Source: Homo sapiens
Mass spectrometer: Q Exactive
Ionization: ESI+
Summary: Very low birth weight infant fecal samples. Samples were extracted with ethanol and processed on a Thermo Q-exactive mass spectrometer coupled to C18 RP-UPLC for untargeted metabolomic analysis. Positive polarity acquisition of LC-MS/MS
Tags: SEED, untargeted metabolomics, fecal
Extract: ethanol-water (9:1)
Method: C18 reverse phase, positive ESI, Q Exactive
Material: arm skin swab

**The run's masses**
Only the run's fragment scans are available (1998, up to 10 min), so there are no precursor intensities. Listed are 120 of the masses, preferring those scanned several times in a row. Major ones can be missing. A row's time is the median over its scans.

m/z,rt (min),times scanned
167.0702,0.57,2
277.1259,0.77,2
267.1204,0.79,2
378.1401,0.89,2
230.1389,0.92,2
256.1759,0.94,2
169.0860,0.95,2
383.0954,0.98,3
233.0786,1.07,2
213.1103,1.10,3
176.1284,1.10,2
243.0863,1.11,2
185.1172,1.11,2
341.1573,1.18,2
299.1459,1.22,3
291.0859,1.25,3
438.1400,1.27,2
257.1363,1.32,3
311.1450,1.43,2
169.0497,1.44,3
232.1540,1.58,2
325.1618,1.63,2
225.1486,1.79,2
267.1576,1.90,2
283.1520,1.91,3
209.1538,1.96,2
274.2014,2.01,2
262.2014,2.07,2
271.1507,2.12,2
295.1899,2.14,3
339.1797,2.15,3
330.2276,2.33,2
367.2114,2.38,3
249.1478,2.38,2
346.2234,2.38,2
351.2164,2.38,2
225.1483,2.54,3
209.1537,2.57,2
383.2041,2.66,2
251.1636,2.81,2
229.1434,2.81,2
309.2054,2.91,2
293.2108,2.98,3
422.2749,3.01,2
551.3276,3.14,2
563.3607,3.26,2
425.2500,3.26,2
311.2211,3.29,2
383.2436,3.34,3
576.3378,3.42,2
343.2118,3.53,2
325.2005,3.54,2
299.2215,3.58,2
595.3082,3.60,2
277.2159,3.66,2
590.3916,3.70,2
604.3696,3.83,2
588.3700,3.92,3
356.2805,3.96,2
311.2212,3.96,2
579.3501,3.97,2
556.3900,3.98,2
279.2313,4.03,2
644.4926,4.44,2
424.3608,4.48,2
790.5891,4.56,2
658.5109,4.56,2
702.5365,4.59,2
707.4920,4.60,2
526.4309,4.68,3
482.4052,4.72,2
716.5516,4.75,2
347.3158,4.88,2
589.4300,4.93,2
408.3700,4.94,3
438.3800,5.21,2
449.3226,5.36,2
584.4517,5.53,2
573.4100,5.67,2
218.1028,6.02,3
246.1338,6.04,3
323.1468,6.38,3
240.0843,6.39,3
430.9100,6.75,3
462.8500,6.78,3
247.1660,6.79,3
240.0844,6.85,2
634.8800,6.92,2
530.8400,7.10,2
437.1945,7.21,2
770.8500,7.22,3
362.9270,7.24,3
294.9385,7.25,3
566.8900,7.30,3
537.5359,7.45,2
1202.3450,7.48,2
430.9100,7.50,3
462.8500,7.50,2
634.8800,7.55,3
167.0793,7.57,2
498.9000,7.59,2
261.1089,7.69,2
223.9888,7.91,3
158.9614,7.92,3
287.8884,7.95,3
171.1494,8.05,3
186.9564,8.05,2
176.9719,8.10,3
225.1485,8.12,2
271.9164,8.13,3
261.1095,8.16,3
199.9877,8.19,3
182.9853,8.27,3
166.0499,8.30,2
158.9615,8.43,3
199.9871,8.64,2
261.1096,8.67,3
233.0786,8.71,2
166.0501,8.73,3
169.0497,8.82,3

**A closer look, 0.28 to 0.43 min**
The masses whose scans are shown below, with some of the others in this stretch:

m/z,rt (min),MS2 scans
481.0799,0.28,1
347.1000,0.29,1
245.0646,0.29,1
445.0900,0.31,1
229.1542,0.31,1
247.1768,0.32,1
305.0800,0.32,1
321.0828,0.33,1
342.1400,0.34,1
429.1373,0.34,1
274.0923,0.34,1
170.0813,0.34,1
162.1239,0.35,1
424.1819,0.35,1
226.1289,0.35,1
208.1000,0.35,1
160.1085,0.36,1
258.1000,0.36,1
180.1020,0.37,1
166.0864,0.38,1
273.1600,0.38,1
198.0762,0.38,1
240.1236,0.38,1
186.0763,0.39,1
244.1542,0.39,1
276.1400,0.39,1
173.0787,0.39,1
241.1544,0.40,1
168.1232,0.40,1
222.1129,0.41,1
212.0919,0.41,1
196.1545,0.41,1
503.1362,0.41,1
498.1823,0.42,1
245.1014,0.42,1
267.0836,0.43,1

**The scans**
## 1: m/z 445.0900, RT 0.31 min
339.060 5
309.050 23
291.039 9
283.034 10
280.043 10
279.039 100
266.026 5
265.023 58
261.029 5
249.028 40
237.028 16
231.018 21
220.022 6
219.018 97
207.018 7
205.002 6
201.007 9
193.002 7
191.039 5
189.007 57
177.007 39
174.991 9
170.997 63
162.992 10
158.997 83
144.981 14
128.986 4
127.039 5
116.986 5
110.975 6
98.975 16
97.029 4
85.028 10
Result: Fragments with one fitting formula: 85.028 C4H5O2+. Tentative formulas, best first: C17H21N2O10S+ 0.08. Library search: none.

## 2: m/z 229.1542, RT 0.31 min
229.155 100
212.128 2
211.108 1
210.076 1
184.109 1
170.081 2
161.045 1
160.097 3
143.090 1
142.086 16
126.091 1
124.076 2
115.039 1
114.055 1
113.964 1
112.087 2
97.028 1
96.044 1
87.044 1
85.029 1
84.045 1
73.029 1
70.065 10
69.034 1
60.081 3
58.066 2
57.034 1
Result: Tentatively Tmap, CC(C(=O)N1CCCC1C(=O)[O-])[N+](C)(C)C (C11H21N2O3, [M]+). Class: Carboxylic acids and derivatives.
Fragment ions:
- m/z 229.155 C11H21N2O3+ (precursor)
- m/z 212.128 C11H18NO3+ (NH3 lost)
- m/z 170.081 C8H12NO3+ (C3H9N lost)
- m/z 160.097 C7H14NO3+ (C4H7N lost)
- m/z 142.086 C7H12NO2+ (C4H9NO lost)
- m/z 126.091 C7H12NO+ (C4H9NO2 lost)
- m/z 124.076 C7H10NO+ (C4H11NO2 lost)
- m/z 115.039 C5H7O3+ (C6H14N2 lost)
- m/z 114.055 C5H8NO2+ (C6H13NO lost)
- m/z 97.028 C5H5O2+ (C6H16N2O lost)
- m/z 96.044 C5H6NO+ (C6H15NO2 lost)
- m/z 87.044 C4H7O2+ (C7H14N2O lost)
- m/z 85.029 C4H5O2+ (C7H16N2O lost)
- m/z 84.045 C4H6NO+ (C7H15NO2 lost)
- m/z 73.029 C3H5O2+ (C8H16N2O lost)
- m/z 70.065 C4H8N+ (C7H13NO3 lost)
- m/z 69.034 C4H5O+ (C7H16N2O2 lost)
- m/z 60.081 C3H10N+ (C8H11NO3 lost)
- m/z 58.066 C3H8N+ (C8H13NO3 lost)
- m/z 57.034 C3H5O+ (C8H16N2O2 lost)
Chance of each structure for C11H20N2O3 [M]+:
- Tmap, CC(C(=O)N1CCCC1C(=O)[O-])[N+](C)(C)C (0.66)
- other (0.34)

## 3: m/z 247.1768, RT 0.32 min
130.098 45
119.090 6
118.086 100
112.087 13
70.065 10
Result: Fragments with one fitting formula: 118.086 C5H12NO2+, 70.065 C4H8N+. Tentative formulas, best first: C10H23N4O3+ 0.39. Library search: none.

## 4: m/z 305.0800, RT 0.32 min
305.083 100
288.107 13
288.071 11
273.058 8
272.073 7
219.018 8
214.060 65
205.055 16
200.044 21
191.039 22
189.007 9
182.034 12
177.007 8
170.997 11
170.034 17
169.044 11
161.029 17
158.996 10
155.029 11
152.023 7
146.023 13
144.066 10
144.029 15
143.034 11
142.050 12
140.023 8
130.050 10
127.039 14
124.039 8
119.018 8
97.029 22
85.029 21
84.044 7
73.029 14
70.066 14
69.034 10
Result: Fragments with one fitting formula: 144.066 C6H10NO3+, 142.050 C6H8NO3+, 130.050 C5H8NO3+, 85.029 C4H5O2+, 84.044 C4H6NO+, 73.029 C3H5O2+, 70.066 C4H8N+, 69.034 C4H5O+. Tentative formulas, best first: C11H17N2O6S+ 0.15. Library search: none.

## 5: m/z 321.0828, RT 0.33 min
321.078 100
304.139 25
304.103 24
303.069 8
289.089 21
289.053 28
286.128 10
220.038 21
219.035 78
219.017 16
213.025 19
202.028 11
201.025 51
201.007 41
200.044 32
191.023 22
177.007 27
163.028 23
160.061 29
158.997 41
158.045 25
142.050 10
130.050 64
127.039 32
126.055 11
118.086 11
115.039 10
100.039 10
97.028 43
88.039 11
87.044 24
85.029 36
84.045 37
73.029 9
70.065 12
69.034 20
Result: Fragments with one fitting formula: 142.050 C6H8NO3+, 130.050 C5H8NO3+, 126.055 C6H8NO2+, 118.086 C5H12NO2+, 115.039 C5H7O3+, 100.039 C4H6NO2+, 88.039 C3H6NO2+, 87.044 C4H7O2+, 85.029 C4H5O2+, 84.045 C4H6NO+, 73.029 C3H5O2+, 70.065 C4H8N+. No formula scored well. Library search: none.

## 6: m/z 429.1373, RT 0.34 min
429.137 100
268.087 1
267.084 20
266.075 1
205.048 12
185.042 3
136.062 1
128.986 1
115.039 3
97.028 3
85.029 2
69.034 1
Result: [M+Na]+ of C17H26O11; a weak lead is COc1cc(C(O)C(O)CO)cc(OC)c1OC1OC(CO)C(O)C(O)C1O or something close to it. Class: Organooxygen compounds.
Fragment ions:
- m/z 429.137 C17H26NaO11+ (precursor)
- m/z 267.084 C11H16NaO6+ (C6H10O5 lost)
- m/z 205.048 C9H10NaO4+
- m/z 185.042 C6H10NaO5+
- m/z 115.039 C5H7O3+
- m/z 97.028 C5H5O2+
- m/z 85.029 C4H5O2+
- m/z 69.034 C4H5O+

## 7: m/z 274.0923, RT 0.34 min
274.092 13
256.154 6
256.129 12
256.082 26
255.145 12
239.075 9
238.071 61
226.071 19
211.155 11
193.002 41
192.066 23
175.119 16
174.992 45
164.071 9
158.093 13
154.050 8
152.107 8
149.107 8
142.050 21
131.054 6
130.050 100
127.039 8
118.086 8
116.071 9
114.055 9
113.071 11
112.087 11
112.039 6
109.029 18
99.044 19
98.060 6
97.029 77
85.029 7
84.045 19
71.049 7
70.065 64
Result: Ion C11H16NO7+, likely [M+H-2H2O]+ of C11H19NO9; structure open. A better scan would help confirm this.
Fragment ions:
- m/z 274.092 C11H16NO7+ (precursor)
- m/z 256.082 C11H14NO6+ (H2O lost)
- m/z 238.071 C11H12NO5+ (2 H2O lost)
- m/z 226.071 C10H12NO5+ (CH4O2 lost)
- m/z 192.066 C10H10NO3+
- m/z 164.071 C9H10NO2+ (C2H6O5 lost)
- m/z 154.050 C7H8NO3+ (C4H8O4 lost)
- m/z 152.107 C9H14NO+ (C2H2O6 lost)
- m/z 142.050 C6H8NO3+ (C5H8O4 lost)
- m/z 130.050 C5H8NO3+ (C6H8O4 lost)
- m/z 127.039 C6H7O3+ (C5H9NO4 lost)
- m/z 118.086 C5H12NO2+ (C6H4O5 lost)
- m/z 116.071 C5H10NO2+ (C6H6O5 lost)
- m/z 114.055 C5H8NO2+ (C6H8O5 lost)
- m/z 112.039 C5H6NO2+ (C6H10O5 lost)
- m/z 109.029 C6H5O2+ (C5H11NO5 lost)
- m/z 99.044 C5H7O2+ (C6H9NO5 lost)
- m/z 98.060 C5H8NO+ (C6H8O6 lost)
- m/z 97.029 C5H5O2+ (C6H11NO5 lost)
- m/z 85.029 C4H5O2+ (C7H11NO5 lost)
- m/z 84.045 C4H6NO+ (C7H10O6 lost)
- m/z 71.049 C4H7O+
- m/z 70.065 C4H8N+

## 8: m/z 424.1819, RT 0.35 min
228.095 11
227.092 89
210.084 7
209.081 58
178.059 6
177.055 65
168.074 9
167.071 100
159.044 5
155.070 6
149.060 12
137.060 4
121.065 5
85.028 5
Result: Comes out with scan 6, and the two masses fit one molecule, C17H26O11, as [M+Na]+ there and [M+NH4]+ here. The ion is then C17H30NO11+.
Fragment ions:
- m/z 227.092 C11H15O5+ (C6H15NO6 lost)
- m/z 209.081 C11H13O4+
- m/z 177.055 C10H9O3+
- m/z 167.071 C9H11O3+
- m/z 159.044 C10H7O2+
- m/z 155.070 C8H11O3+
- m/z 149.060 C9H9O2+
- m/z 137.060 C8H9O2+
- m/z 121.065 C8H9O+
- m/z 85.028 C4H5O2+
Chance of each structure for C17H26O11 [M+NH4]+:
- COc1cc(C(O)C(O)CO)cc(OC)c1OC1OC(CO)C(O)C(O)C1O (0.15)
- COc1cc(C(O)C(CO)OC2OC(CO)C(O)C(O)C2O)cc(OC)c1O (0.13)
- COc1cc(C(OC2OC(CO)C(O)C(O)C2O)C(O)CO)cc(OC)c1O (0.12)
- COc1cc(C(O)C(O)COC2OC(CO)C(O)C(O)C2O)cc(OC)c1O (0.03)
- other (0.57)

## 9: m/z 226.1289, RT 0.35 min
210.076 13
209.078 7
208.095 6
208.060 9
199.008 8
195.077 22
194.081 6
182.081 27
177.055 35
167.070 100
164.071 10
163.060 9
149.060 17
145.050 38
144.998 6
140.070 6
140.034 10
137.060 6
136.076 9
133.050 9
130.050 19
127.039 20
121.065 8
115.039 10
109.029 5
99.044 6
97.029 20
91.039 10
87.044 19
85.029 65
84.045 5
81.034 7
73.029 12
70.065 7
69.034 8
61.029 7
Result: Ion C8H20NO6+, likely [M+NH4]+ of C8H16O6; structure open.

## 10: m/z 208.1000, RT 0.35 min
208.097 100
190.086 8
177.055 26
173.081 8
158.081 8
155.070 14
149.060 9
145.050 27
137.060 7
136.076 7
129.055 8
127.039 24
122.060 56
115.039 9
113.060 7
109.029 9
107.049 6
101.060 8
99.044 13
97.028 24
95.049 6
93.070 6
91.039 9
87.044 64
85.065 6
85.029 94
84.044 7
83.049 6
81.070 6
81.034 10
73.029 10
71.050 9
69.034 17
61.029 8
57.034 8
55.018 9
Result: Tentative formulas, best first: C8H18NO3S+ 0.81. The first would be C8H17NO3S as [M+H]+. Assuming C8H18NO3S+: peaks explained: 158.081 C7H12NO3+, 136.076 C8H10NO+, 129.055 C6H9O3+, 122.060 C7H8NO+, 115.039 C5H7O3+, 113.060 C6H9O2+, 109.029 C6H5O2+, 107.049 C7H7O+, 101.060 C5H9O2+, 99.044 C5H7O2+, 97.028 C5H5O2+, 95.049 C6H7O+, 93.070 C7H9+, 91.039 C3H7O3+, 87.044 C4H7O2+, 85.065 C5H9O+, 85.029 C4H5O2+, 84.044 C4H6NO+, 83.049 C5H7O+, 81.070 C6H9+, 81.034 C5H5O+, 73.029 C3H5O2+, 71.050 C4H7O+, 69.034 C4H5O+, 61.029 C2H5O2+, 57.034 C3H5O+, 55.018 C3H3O+. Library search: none.

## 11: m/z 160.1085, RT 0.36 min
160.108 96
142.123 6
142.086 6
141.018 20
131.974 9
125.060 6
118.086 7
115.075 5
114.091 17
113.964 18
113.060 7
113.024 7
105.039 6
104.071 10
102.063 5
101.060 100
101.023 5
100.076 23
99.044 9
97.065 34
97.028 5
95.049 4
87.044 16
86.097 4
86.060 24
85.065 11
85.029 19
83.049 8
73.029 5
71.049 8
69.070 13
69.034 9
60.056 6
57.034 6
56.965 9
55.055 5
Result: Ion C6H14N3O2+, likely [M+H]+ of C6H13N3O2; structure open.
Fragment ions:
- m/z 160.108 C6H14N3O2+ (precursor)
- m/z 118.086 C5H12NO2+ (CH2N2 lost)
- m/z 104.071 C4H10NO2+ (C2H4N2 lost)
- m/z 101.060 C5H9O2+ (CH5N3 lost)
- m/z 100.076 C5H10NO+ (CH4N2O lost)
- m/z 99.044 C5H7O2+ (CH7N3 lost)
- m/z 87.044 C4H7O2+ (C2H7N3 lost)
- m/z 86.097 C5H12N+ (CH2N2O2 lost)
- m/z 86.060 C4H8NO+ (C2H6N2O lost)
- m/z 85.065 C5H9O+ (CH5N3O lost)
- m/z 85.029 C4H5O2+ (C2H9N3 lost)
- m/z 83.049 C5H7O+ (CH7N3O lost)
- m/z 73.029 C3H5O2+ (C3H9N3 lost)
- m/z 71.049 C4H7O+ (C2H7N3O lost)
- m/z 69.070 C5H9+ (CH5N3O2 lost)
- m/z 69.034 C4H5O+ (C2H9N3O lost)
- m/z 57.034 C3H5O+ (C3H9N3O lost)
- m/z 55.055 C4H7+ (C2H7N3O2 lost)
Chance of each structure for C6H13N3O2 [M+H]+:
- delta-guanidinovaleric acid, N=C(N)NCCCCC(=O)O (0.14)
- Guanidinobutyric acid methyl ester, COC(=O)CCCNC(=N)N (0.08)
- other (0.78)

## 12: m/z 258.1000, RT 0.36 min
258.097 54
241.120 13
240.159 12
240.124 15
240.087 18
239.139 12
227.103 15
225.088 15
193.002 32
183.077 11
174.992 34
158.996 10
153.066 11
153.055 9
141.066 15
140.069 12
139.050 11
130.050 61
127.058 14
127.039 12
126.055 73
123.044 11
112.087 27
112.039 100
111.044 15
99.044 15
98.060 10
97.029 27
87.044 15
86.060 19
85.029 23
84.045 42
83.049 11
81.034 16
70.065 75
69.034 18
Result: Fragments with one fitting formula: 139.050 C6H7N2O2+, 112.039 C5H6NO2+, 87.044 C4H7O2+, 86.060 C4H8NO+, 85.029 C4H5O2+, 84.045 C4H6NO+, 70.065 C4H8N+. Tentative formulas, best first: C11H17ClN3O2+ 0.13; C10H17N3O3P+ 0.10. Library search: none.

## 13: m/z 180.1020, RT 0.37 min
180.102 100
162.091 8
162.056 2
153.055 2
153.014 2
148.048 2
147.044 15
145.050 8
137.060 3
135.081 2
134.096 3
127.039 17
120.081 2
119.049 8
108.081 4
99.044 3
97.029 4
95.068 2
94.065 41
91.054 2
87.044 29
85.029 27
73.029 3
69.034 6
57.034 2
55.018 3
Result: Losses from the precursor: H2O to 162.091. Tentative formulas, best first: C10H14NO2+ 0.77. The first would be C10H13NO2 as [M+H]+. Assuming C10H14NO2+: assigned product ions: 162.091 C10H12NO+, 137.060 C8H9O2+, 135.081 C9H11O+, 134.096 C9H12N+, 120.081 C8H10N+, 119.049 C8H7O+, 108.081 C7H10N+, 99.044 C5H7O2+, 97.029 C5H5O2+, 94.065 C6H8N+, 91.054 C7H7+, 87.044 C4H7O2+, 85.029 C4H5O2+, 73.029 C3H5O2+, 69.034 C4H5O+, 57.034 C3H5O+, 55.018 C3H3O+. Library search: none.

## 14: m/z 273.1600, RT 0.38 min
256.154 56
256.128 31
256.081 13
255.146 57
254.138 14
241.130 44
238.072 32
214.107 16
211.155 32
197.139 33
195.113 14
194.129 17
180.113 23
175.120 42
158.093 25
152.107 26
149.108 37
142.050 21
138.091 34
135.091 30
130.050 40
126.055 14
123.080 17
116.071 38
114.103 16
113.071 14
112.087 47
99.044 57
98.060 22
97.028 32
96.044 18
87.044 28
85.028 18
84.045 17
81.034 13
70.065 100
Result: Losses from the precursor: C6H6 to 195.113. Fragments with one fitting formula: 135.091 C8H11N2+, 116.071 C5H10NO2+, 113.071 C5H9N2O+, 87.044 C4H7O2+, 85.028 C4H5O2+, 84.045 C4H6NO+, 70.065 C4H8N+. No formula scored well. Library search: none.

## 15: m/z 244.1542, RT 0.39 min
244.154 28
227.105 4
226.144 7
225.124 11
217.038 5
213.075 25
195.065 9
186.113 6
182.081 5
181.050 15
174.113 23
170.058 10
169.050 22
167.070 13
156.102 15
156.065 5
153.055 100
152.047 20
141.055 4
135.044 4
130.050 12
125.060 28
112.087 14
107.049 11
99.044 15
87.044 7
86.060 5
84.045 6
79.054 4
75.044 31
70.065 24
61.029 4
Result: Ion formula C12H22NO4+; adduct and structure open. A better scan would help confirm this.

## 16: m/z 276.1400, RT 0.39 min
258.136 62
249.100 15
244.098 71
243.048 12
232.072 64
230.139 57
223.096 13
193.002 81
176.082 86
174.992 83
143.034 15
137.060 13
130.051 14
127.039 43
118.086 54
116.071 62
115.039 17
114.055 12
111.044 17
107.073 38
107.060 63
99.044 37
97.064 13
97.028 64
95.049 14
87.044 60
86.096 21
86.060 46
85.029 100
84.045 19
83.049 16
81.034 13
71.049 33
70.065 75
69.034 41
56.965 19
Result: Fragments with one fitting formula: 130.051 C5H8NO3+, 118.086 C5H12NO2+, 115.039 C5H7O3+, 86.096 C5H12N+, 86.060 C4H8NO+, 84.045 C4H6NO+, 70.065 C4H8N+. No formula scored well. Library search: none.

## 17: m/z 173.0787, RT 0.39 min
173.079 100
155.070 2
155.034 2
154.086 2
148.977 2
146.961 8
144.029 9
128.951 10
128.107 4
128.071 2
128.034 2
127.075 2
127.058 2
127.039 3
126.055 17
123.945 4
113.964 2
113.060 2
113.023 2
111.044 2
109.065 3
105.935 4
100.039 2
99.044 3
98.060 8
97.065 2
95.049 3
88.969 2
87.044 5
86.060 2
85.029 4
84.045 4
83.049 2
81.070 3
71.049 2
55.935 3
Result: Best ion formula, uncertain: C6H14NaO4+. A better scan would help confirm this.

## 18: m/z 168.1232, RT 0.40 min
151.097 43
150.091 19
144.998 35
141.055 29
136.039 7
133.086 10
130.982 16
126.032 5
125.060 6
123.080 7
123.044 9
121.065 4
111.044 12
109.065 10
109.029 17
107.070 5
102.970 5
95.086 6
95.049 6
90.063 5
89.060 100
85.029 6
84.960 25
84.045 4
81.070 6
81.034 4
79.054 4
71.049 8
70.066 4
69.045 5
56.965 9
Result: Tentatively Triethylene glycol, OCCOCCOCCO (C6H14O4, [M+NH4]+).

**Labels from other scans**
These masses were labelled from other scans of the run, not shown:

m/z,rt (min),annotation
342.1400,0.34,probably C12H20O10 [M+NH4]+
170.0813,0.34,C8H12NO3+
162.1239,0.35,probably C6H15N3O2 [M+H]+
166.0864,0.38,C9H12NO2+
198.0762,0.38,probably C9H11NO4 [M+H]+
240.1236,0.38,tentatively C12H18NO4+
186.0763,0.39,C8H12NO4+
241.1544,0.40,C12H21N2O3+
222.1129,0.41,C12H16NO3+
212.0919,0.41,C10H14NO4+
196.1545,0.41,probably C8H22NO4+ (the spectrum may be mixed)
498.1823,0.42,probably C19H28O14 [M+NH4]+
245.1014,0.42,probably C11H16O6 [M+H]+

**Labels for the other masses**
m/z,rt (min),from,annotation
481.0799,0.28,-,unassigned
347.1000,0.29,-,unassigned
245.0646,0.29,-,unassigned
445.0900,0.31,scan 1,unassigned
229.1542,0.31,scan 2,"tentatively Tmap, C11H21N2O3 [M]+"
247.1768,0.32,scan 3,unassigned
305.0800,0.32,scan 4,unassigned
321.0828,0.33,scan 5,unassigned
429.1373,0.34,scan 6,"tentatively COc1cc(C(O)C(O)CO)cc(OC)c1OC1OC(CO)C(O)C(O)C1O or an isomer, C17H26O11 [M+Na]+"
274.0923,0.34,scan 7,probably C11H19NO9 [M+H-2H2O]+
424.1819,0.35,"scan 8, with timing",probably [M+NH4]+ of the molecule that gives 429.1373 (C17H26O11)
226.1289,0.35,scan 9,probably C8H16O6 [M+NH4]+
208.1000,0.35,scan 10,unassigned
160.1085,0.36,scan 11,probably C6H13N3O2 [M+H]+
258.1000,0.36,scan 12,unassigned
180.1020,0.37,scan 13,unassigned
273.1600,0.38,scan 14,unassigned
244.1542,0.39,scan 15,probably C12H22NO4+
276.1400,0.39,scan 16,unassigned
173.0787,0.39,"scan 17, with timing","probably [M+Na]+ of the molecule that gives 168.1232 (tentatively Triethylene glycol), usually a lab contaminant"
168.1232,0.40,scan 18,"tentatively Triethylene glycol, C6H14O4 [M+NH4]+, usually a lab contaminant"
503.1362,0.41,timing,probably [M+Na]+ of the molecule that gives 498.1823 (C19H28O14)
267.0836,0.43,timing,probably [M+Na]+ of the molecule that gives 245.1014 (C11H16O6)

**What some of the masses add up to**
- At 0.34 min, 2 masses probably come from one molecule, tentatively COc1cc(C(O)C(O)CO)cc(OC)c1OC1OC(CO)C(O)C(O)C1O or an isomer (C17H26O11): 429.1373 [M+Na]+ and 424.1819 [M+NH4]+.
- At 0.40 min, 2 masses probably come from one molecule, tentatively Triethylene glycol (C6H14O4), usually a lab contaminant: 168.1232 [M+NH4]+ and 173.0787 [M+Na]+.
- At 0.42 min, 2 masses probably come from one molecule, C19H28O14: 498.1823 [M+NH4]+ and 503.1362 [M+Na]+.
- At 0.42 min, 2 masses probably come from one molecule, C11H16O6: 245.1014 [M+H]+ and 267.0836 [M+Na]+.